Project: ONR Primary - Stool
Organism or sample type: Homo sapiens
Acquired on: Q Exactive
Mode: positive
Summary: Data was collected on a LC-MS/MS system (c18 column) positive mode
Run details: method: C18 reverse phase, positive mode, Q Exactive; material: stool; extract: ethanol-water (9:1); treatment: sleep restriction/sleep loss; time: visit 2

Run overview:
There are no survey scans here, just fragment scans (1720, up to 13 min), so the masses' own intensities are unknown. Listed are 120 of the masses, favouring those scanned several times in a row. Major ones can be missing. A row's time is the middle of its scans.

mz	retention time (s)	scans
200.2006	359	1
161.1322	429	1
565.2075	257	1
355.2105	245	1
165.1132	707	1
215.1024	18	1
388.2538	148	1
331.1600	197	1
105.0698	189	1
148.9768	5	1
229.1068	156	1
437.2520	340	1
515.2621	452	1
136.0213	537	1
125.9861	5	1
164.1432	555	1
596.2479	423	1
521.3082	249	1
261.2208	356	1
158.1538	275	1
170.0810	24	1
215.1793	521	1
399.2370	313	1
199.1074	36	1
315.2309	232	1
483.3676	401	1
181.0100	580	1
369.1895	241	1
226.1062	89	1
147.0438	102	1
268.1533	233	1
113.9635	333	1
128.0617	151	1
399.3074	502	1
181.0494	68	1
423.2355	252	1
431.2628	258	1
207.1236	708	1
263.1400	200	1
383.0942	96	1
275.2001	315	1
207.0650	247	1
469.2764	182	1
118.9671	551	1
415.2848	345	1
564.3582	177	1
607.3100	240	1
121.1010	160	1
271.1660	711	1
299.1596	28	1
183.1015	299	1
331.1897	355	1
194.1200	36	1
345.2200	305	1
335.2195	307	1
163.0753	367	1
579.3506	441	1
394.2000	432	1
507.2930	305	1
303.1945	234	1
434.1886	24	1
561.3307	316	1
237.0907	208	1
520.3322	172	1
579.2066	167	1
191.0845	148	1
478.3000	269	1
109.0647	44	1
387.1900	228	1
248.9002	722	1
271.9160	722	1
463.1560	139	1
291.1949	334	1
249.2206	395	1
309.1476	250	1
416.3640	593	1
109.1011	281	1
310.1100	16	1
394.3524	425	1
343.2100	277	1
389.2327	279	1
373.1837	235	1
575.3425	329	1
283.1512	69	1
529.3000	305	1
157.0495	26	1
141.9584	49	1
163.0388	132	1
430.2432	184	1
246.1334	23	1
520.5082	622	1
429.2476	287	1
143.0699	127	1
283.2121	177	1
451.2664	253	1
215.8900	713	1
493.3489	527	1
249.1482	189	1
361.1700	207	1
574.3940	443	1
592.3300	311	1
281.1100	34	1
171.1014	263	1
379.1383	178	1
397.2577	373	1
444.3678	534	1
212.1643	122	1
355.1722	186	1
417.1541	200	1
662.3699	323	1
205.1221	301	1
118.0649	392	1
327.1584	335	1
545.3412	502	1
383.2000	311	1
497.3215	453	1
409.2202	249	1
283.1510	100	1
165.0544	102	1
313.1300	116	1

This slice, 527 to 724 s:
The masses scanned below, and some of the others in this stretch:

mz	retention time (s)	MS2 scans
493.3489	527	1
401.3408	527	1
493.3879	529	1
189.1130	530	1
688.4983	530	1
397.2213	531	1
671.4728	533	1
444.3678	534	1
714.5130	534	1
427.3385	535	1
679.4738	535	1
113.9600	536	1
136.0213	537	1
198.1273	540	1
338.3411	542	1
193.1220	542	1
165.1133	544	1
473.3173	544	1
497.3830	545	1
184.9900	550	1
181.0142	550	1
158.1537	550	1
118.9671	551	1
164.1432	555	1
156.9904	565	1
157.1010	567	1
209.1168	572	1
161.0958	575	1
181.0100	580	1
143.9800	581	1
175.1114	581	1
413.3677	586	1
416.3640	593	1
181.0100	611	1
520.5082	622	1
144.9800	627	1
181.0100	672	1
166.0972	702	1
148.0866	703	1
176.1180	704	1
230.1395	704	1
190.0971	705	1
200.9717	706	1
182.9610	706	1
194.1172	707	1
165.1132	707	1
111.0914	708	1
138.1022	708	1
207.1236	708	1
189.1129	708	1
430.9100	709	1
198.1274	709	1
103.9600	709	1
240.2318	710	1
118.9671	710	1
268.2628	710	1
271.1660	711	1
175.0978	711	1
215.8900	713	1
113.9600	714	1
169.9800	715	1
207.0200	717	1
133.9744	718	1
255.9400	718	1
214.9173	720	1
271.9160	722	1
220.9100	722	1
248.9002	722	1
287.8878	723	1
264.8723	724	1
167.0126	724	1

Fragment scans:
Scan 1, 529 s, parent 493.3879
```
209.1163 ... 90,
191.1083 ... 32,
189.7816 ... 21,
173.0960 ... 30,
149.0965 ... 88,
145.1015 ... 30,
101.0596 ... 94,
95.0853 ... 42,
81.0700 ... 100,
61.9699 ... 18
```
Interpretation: Best ion formula, uncertain: C30H53O5+.
Peak formulas, by exact mass:
81.0700 C6H9+
95.0853 C7H11+
101.0596 C5H9O2+
145.1015 C11H13+
149.0965 C10H13O+
173.0960 C12H13O+
209.1163 C12H17O3+

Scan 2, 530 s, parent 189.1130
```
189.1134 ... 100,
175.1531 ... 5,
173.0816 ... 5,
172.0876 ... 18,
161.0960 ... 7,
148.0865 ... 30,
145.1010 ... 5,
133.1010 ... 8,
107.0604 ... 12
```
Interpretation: The ion is C10H13N4+.
Peak formulas, by exact mass:
107.0604 C6H7N2+ (C4H6N2 lost)
148.0865 C8H10N3+ (C2H3N lost)
172.0876 C10H10N3+ (NH3 lost)
173.0816 C9H9N4+ (CH4 lost)
189.1134 C10H13N4+ precursor

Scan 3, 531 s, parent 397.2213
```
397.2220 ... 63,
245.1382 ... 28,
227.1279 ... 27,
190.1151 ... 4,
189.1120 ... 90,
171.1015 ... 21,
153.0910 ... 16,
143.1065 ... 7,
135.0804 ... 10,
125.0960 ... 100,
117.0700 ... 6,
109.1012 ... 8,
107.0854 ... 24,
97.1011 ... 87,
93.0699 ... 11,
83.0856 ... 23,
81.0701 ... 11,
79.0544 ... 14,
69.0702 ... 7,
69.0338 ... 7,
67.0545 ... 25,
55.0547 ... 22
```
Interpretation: The ion is C21H33O7+. This ion alone may not settle the call.
Peak formulas, by exact mass:
55.0547 C4H7+
67.0545 C5H7+
69.0338 C4H5O+
69.0702 C5H9+
79.0544 C6H7+
81.0701 C6H9+
83.0856 C6H11+
93.0699 C7H9+
97.1011 C7H13+
107.0854 C8H11+
109.1012 C8H13+
117.0700 C9H9+
125.0960 C8H13O+
135.0804 C9H11O+
143.1065 C8H15O2+
153.0910 C9H13O2+
171.1015 C9H15O3+
189.1120 C9H17O4+
227.1279 C12H19O4+
245.1382 C12H21O5+
397.2220 C21H33O7+ precursor

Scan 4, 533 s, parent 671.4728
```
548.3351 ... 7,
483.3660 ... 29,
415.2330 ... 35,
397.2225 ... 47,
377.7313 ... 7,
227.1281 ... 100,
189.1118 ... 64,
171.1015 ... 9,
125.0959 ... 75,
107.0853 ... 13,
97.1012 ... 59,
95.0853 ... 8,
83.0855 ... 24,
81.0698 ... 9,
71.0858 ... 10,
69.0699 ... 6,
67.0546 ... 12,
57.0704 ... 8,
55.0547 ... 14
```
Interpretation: Best ion formula, uncertain: C37H67O10+.
Peak formulas, by exact mass:
55.0547 C4H7+
57.0704 C4H9+
67.0546 C5H7+
69.0699 C5H9+
71.0858 C5H11+
81.0698 C6H9+
83.0855 C6H11+
95.0853 C7H11+
97.1012 C7H13+
107.0853 C8H11+
125.0959 C8H13O+
171.1015 C9H15O3+
189.1118 C9H17O4+
227.1281 C12H19O4+
397.2225 C21H33O7+
415.2330 C21H35O8+
483.3660 C28H51O6+

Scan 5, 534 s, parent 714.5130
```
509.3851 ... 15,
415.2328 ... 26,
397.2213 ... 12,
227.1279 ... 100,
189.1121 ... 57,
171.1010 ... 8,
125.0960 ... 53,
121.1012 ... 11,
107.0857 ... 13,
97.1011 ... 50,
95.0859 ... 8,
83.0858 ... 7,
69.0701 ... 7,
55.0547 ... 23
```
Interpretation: Best ion formula, uncertain: C39H72NO10+.
Peak formulas, by exact mass:
55.0547 C4H7+
69.0701 C5H9+
83.0858 C6H11+
95.0859 C7H11+
97.1011 C7H13+
107.0857 C8H11+
121.1012 C9H13+
125.0960 C8H13O+
171.1010 C9H15O3+
189.1121 C9H17O4+
227.1279 C12H19O4+
397.2213 C21H33O7+
415.2328 C21H35O8+
509.3851 C30H53O6+

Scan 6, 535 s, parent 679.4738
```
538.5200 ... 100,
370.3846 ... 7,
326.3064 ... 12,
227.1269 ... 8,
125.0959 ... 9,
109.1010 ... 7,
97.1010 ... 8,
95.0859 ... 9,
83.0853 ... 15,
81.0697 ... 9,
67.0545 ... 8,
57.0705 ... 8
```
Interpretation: By mass alone: 125.0959 C8H13O+, 109.1010 C8H13+, 97.1010 C7H13+, 95.0859 C7H11+, 83.0853 C6H11+, 81.0697 C6H9+, 67.0545 C5H7+. No confident formula. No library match.

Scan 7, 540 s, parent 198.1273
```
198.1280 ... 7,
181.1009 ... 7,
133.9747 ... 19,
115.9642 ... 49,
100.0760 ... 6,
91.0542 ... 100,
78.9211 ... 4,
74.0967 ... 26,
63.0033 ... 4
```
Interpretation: The ion is C14H16N+. Likely class: Benzene and substituted derivatives.
Peak formulas, by exact mass:
91.0542 C7H7+
181.1009 C14H13+ (NH3 lost)
198.1280 C14H16N+ precursor

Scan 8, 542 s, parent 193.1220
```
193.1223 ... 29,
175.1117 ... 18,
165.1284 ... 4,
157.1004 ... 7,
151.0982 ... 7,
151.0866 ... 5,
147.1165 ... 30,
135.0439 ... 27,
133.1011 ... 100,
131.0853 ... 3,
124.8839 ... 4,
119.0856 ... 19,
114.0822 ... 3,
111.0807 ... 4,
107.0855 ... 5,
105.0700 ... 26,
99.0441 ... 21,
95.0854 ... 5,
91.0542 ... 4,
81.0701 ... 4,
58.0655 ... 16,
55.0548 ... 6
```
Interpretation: The ion is C12H17O2+.
Peak formulas, by exact mass:
55.0548 C4H7+
81.0701 C6H9+
91.0542 C7H7+
95.0854 C7H11+ (C5H6O2 lost)
99.0441 C5H7O2+ (C7H10 lost)
105.0700 C8H9+ (C4H8O2 lost)
107.0855 C8H11+ (C4H6O2 lost)
119.0856 C9H11+ (C3H6O2 lost)
133.1011 C10H13+ (C2H4O2 lost)
135.0439 C8H7O2+ (C4H10 lost)
147.1165 C11H15+ (CH2O2 lost)
157.1004 C12H13+ (2 H2O lost)
175.1117 C12H15O+ (H2O lost)
193.1223 C12H17O2+ precursor

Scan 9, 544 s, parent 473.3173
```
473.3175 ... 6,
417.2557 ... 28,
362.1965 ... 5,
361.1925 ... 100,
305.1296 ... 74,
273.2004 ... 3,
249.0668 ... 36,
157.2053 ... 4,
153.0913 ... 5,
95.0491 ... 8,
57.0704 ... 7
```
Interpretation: Ion C29H46O3P+, likely [M+H]+ of C29H45O3P; structure open. Likely class: Benzene and substituted derivatives.
Candidates for C29H45O3P [M+H]+, with the chance of each:
25% CC(C)(C)c1ccc(OP(C)(=O)Oc2ccc(C(C)(C)C)cc2C(C)(C)C)c(C(C)(C)C)c1
14% bis(2,4-ditert-butylphenyl) methyl phosphite, COP(Oc1ccc(C(C)(C)C)cc1C(C)(C)C)Oc1ccc(C(C)(C)C)cc1C(C)(C)C
11% Cc1cc(C(C)(C)C)c(OP(O)Oc2ccc(C(C)(C)C)cc2C(C)(C)C)c(C(C)(C)C)c1
50% not listed
Peak formulas, by exact mass:
57.0704 C4H9+
249.0668 C13H14O3P+
305.1296 C17H22O3P+
361.1925 C21H30O3P+
417.2557 C25H38O3P+ (C4H8 lost)
473.3175 C29H46O3P+ precursor

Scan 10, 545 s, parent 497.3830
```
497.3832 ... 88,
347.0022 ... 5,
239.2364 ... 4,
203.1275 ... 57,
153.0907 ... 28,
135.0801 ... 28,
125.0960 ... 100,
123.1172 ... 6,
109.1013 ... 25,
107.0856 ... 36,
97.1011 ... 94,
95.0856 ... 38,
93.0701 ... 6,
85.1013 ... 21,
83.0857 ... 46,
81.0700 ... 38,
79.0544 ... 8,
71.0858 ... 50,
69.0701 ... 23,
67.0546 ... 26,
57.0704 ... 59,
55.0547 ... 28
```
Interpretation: Best ion formula, uncertain: C29H53O6+.
Peak formulas, by exact mass:
55.0547 C4H7+
57.0704 C4H9+
67.0546 C5H7+
69.0701 C5H9+
71.0858 C5H11+
79.0544 C6H7+
81.0700 C6H9+
83.0857 C6H11+
85.1013 C6H13+
93.0701 C7H9+
95.0856 C7H11+
97.1011 C7H13+
107.0856 C8H11+
109.1013 C8H13+
123.1172 C9H15+
125.0960 C8H13O+
135.0801 C9H11O+
153.0907 C9H13O2+
203.1275 C10H19O4+
239.2364 C16H31O+
497.3832 C29H53O6+ precursor

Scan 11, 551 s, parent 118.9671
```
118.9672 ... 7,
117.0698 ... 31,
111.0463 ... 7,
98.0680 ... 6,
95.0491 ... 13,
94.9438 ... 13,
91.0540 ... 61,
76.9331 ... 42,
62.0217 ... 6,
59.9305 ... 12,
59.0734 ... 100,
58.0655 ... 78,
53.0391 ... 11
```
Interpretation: Reads as inorganic or metal-containing ion. This scan alone may not settle the call.

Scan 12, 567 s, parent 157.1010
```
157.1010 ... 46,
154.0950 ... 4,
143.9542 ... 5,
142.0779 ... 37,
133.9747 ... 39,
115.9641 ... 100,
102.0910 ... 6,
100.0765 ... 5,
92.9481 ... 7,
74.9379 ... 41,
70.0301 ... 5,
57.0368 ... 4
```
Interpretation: Best ion formula, uncertain: C12H13+. Some main peaks are unassigned, so the spectrum may be mixed.

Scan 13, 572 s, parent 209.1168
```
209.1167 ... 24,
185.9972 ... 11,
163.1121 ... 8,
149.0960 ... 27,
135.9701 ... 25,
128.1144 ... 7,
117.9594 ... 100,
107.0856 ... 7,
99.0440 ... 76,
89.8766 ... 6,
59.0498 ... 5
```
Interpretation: Best ion formula, uncertain: C12H17O3+. This spectrum alone may not be enough to confirm it. Some main peaks are unassigned, so the spectrum may be mixed.

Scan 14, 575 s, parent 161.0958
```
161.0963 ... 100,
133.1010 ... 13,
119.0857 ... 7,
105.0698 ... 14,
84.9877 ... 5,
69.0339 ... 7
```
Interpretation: The ion is C11H13O+.
Candidates for C11H12O [M+H]+, with the chance of each:
37% bicyclo[4.4.1]undeca-3,7,9-trien-2-one, O=C1C=CCC2C=CC=CC1C2
20% 1-(2,7-dimethylcyclohepta-1,3,5,6-tetraen-1-yl)ethanone, CC(=O)C1=C(C)C=CC=C=C1C
17% 2,3-dimethyltricyclo[3.3.1.02,8]nona-3,6-dien-9-one, CC1=CC2C=CC3C(C2=O)C13C
26% not listed
Peak formulas, by exact mass:
69.0339 C4H5O+ (C7H8 lost)
105.0698 C8H9+ (C3H4O lost)
119.0857 C9H11+ (C2H2O lost)
133.1010 C10H13+ (CO lost)
161.0963 C11H13O+ precursor

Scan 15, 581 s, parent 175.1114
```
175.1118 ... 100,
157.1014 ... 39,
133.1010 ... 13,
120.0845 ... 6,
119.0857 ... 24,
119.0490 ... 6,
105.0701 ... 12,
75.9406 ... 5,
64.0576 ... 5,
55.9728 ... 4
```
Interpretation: The ion is C12H15O+.
Peak formulas, by exact mass:
105.0701 C8H9+ (C4H6O lost)
119.0490 C8H7O+ (C4H8 lost)
119.0857 C9H11+ (C3H4O lost)
133.1010 C10H13+ (C2H2O lost)
157.1014 C12H13+ (H2O lost)
175.1118 C12H15O+ precursor

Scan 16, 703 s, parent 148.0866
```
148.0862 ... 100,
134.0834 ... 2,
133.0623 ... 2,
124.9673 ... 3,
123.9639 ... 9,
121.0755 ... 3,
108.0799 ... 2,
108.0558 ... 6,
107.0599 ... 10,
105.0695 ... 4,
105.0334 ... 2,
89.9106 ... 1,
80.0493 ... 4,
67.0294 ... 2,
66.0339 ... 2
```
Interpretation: The ion is C8H10N3+. Possibly formed in the source.
Peak formulas, by exact mass:
66.0339 C4H4N+ (C4H6N2 lost)
67.0294 C3H3N2+ (C5H7N lost)
80.0493 C5H6N+ (C3H4N2 lost)
107.0599 C6H7N2+ (C2H3N lost)
108.0558 C5H6N3+ (C3H4 lost)
108.0799 C7H10N+ (CN2 lost)
121.0755 C7H9N2+ (HCN lost)
148.0862 C8H10N3+ precursor

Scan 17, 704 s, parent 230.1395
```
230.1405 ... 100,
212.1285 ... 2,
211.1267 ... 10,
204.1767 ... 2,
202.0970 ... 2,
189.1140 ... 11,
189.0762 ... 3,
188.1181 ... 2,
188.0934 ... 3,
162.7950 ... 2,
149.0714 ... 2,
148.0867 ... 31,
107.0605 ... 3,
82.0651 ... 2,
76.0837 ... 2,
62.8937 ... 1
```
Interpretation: The ion is C12H16N5+. Likely class: Diazines.
Peak formulas, by exact mass:
82.0651 C5H8N+
107.0605 C6H7N2+
148.0867 C8H10N3+ (C4H6N2 lost)
188.0934 C9H10N5+ (C3H6 lost)
188.1181 C11H14N3+ (CH2N2 lost)
189.1140 C10H13N4+ (C2H3N lost)
230.1405 C12H16N5+ precursor

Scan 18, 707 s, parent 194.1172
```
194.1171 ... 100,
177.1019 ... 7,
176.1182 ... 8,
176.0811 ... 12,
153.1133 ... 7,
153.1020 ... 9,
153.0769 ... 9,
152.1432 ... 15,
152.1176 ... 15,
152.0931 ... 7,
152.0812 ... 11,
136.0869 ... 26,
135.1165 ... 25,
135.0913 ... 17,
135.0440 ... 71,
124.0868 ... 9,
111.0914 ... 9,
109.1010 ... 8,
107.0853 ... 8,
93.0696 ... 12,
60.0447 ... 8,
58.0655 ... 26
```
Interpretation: The ion is C11H16NO2+.
Candidates for C11H16NO2 [M]+, with the chance of each:
38% (4-carboxyphenyl)methyl-trimethylazanium, C[N+](C)(C)Cc1ccc(C(=O)O)cc1
62% not listed
Peak formulas, by exact mass:
58.0655 C3H8N+
60.0447 C2H6NO+
93.0696 C7H9+
107.0853 C8H11+ (C3H5NO2 lost)
109.1010 C8H13+ (C3H3NO2 lost)
135.0440 C8H7O2+ (C3H9N lost)
135.1165 C10H15+ (CHNO2 lost)
194.1171 C11H16NO2+ precursor

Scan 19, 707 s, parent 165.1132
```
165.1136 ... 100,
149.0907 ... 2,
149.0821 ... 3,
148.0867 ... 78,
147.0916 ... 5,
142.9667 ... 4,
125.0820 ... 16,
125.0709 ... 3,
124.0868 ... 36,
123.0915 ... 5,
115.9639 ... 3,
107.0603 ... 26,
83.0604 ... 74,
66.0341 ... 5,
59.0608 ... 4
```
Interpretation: The ion is C8H13N4+.
Peak formulas, by exact mass:
59.0608 C2H7N2+
66.0341 C4H4N+ (C4H9N3 lost)
83.0604 C4H7N2+ (C4H6N2 lost)
107.0603 C6H7N2+ (C2H6N2 lost)
123.0915 C7H11N2+ (CH2N2 lost)
124.0868 C6H10N3+ (C2H3N lost)
125.0820 C5H9N4+ (C3H4 lost)
148.0867 C8H10N3+ (NH3 lost)
149.0821 C7H9N4+ (CH4 lost)
165.1136 C8H13N4+ precursor

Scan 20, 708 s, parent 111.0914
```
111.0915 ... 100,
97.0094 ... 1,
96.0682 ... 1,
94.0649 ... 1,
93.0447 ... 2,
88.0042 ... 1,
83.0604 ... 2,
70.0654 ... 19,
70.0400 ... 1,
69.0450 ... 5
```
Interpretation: The ion is C6H11N2+.
Peak formulas, by exact mass:
69.0450 C3H5N2+ (C3H6 lost)
70.0654 C4H8N+ (C2H3N lost)
83.0604 C4H7N2+ (C2H4 lost)
111.0915 C6H11N2+ precursor

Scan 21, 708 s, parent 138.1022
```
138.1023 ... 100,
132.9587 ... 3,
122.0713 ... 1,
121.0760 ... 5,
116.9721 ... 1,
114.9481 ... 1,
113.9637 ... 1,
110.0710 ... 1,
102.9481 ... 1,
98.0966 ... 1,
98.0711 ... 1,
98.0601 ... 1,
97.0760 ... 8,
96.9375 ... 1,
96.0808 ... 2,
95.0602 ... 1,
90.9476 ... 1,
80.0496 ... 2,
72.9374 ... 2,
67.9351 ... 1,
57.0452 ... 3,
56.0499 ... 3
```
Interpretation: The ion is C7H12N3+.
Peak formulas, by exact mass:
56.0499 C3H6N+ (C4H6N2 lost)
57.0452 C2H5N2+ (C5H7N lost)
80.0496 C5H6N+ (C2H6N2 lost)
95.0602 C5H7N2+ (C2H5N lost)
96.0808 C6H10N+ (CH2N2 lost)
97.0760 C5H9N2+ (C2H3N lost)
98.0711 C4H8N3+ (C3H4 lost)
98.0966 C6H12N+ (CN2 lost)
110.0710 C5H8N3+ (C2H4 lost)
121.0760 C7H9N2+ (NH3 lost)
122.0713 C6H8N3+ (CH4 lost)
138.1023 C7H12N3+ precursor

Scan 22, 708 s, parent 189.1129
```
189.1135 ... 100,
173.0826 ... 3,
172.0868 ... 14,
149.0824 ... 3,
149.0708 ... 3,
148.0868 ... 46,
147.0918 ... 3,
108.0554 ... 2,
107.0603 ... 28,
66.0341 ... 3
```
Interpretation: The ion is C10H13N4+. Possibly formed in the source.
Peak formulas, by exact mass:
66.0341 C4H4N+
107.0603 C6H7N2+ (C4H6N2 lost)
108.0554 C5H6N3+ (C5H7N lost)
147.0918 C9H11N2+ (CH2N2 lost)
148.0868 C8H10N3+ (C2H3N lost)
149.0824 C7H9N4+ (C3H4 lost)
172.0868 C10H10N3+ (NH3 lost)
173.0826 C9H9N4+ (CH4 lost)
189.1135 C10H13N4+ precursor

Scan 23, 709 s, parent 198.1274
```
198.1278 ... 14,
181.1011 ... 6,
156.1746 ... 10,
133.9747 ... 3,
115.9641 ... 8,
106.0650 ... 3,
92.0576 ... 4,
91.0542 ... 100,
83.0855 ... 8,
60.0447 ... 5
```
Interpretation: The ion is C14H16N+. Likely class: Benzene and substituted derivatives.
Peak formulas, by exact mass:
83.0855 C6H11+
91.0542 C7H7+
181.1011 C14H13+ (NH3 lost)
198.1278 C14H16N+ precursor

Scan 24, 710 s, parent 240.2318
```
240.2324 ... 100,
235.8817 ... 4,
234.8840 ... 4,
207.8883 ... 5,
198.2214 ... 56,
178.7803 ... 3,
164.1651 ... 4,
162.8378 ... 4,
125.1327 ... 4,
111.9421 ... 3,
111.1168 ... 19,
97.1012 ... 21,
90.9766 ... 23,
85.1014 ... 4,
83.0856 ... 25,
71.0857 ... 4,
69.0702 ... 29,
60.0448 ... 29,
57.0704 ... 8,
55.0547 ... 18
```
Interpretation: The ion is C15H30NO+.
Peak formulas, by exact mass:
55.0547 C4H7+
57.0704 C4H9+
60.0448 C2H6NO+
69.0702 C5H9+
71.0857 C5H11+
83.0856 C6H11+
85.1014 C6H13+
97.1012 C7H13+
111.1168 C8H15+
125.1327 C9H17+
198.2214 C13H28N+ (C2H2O lost)
240.2324 C15H30NO+ precursor

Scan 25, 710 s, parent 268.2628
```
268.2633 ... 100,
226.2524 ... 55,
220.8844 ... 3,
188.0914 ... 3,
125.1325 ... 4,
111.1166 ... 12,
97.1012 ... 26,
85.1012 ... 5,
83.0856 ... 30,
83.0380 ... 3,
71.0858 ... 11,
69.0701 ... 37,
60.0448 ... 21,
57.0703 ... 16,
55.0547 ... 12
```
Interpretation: The ion is C17H34NO+.
Peak formulas, by exact mass:
55.0547 C4H7+
57.0703 C4H9+
60.0448 C2H6NO+
69.0701 C5H9+
71.0858 C5H11+
83.0856 C6H11+
85.1012 C6H13+
97.1012 C7H13+
111.1166 C8H15+
125.1325 C9H17+
226.2524 C15H32N+ (C2H2O lost)
268.2633 C17H34NO+ precursor

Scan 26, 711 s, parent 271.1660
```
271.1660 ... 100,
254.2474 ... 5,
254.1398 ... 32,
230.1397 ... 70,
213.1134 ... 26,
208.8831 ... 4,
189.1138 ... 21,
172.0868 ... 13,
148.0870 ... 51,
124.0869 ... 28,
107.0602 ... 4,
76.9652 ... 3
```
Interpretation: Best ion formula, uncertain: C14H19N6+.
Peak formulas, by exact mass:
107.0602 C6H7N2+
124.0869 C6H10N3+
148.0870 C8H10N3+
172.0868 C10H10N3+ (C4H9N3 lost)
189.1138 C10H13N4+ (C4H6N2 lost)
213.1134 C12H13N4+ (C2H6N2 lost)
230.1397 C12H16N5+ (C2H3N lost)
254.1398 C14H16N5+ (NH3 lost)
271.1660 C14H19N6+ precursor

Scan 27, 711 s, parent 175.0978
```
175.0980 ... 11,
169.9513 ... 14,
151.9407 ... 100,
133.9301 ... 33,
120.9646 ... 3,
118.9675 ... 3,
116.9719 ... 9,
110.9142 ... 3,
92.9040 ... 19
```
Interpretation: Best ion formula, uncertain: C9H11N4+. This scan alone may not settle the call. Some main peaks are unassigned, so the spectrum may be mixed.

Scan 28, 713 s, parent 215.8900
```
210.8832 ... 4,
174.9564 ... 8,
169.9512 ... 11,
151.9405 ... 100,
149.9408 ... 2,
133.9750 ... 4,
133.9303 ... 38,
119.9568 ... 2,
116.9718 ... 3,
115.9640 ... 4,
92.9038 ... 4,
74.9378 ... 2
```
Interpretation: Reads as inorganic or metal-containing ion.

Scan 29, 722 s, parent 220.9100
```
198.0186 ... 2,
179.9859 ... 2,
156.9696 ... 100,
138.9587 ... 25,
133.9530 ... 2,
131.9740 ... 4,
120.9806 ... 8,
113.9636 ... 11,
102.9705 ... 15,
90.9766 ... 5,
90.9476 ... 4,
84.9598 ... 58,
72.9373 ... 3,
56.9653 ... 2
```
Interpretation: Reads as inorganic or metal-containing ion.

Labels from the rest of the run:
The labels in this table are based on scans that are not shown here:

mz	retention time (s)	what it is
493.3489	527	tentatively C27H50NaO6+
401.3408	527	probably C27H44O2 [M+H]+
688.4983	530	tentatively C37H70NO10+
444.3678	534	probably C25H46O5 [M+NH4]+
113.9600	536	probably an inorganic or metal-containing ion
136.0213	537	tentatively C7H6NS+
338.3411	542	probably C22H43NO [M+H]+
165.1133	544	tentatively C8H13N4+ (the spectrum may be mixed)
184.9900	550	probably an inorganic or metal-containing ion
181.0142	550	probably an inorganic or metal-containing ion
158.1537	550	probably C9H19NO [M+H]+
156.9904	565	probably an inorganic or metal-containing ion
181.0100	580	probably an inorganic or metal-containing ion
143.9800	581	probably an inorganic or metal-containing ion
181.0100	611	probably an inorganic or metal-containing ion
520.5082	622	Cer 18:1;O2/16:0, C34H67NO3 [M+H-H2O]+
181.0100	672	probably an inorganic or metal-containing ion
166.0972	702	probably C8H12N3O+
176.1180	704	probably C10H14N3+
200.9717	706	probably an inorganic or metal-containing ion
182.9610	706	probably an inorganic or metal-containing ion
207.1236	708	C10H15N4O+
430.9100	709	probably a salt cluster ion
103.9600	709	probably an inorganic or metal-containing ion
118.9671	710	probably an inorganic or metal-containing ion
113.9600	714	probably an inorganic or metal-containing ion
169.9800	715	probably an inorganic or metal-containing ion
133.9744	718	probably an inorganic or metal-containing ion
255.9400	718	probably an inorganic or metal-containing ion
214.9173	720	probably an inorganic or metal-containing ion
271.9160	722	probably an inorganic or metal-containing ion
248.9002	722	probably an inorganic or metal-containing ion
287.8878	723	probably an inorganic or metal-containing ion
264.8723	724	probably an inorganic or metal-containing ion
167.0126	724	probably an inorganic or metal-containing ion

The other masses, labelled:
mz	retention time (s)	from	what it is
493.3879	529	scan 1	tentatively C30H53O5+
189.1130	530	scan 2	C10H13N4+
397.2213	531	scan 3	probably C21H33O7+
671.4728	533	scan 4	tentatively C37H67O10+
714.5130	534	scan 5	tentatively C39H72NO10+
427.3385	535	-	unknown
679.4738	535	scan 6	unknown
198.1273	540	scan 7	C14H16N+
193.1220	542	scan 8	C12H17O2+
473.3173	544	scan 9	probably C29H45O3P [M+H]+
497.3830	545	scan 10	tentatively C29H53O6+
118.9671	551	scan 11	probably an inorganic or metal-containing ion
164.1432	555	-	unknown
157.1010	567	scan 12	tentatively C12H13+ (the spectrum may be mixed)
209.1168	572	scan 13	tentatively C12H17O3+ (the spectrum may be mixed)
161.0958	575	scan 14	C11H13O+
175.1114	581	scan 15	C12H15O+
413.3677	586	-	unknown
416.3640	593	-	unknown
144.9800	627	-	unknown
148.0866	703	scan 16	C8H10N3+
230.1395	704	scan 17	C12H16N5+
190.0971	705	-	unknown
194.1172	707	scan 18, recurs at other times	C11H16NO2+ (perhaps background, or a peak's tail)
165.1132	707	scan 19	C8H13N4+
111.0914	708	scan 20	C6H11N2+
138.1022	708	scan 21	C7H12N3+
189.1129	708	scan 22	C10H13N4+
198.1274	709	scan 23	C14H16N+
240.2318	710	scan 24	C15H30NO+
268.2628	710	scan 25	C17H34NO+
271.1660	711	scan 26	tentatively C14H19N6+
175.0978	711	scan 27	tentatively C9H11N4+ (the spectrum may be mixed)
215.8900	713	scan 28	probably an inorganic or metal-containing ion
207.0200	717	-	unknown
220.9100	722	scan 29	probably an inorganic or metal-containing ion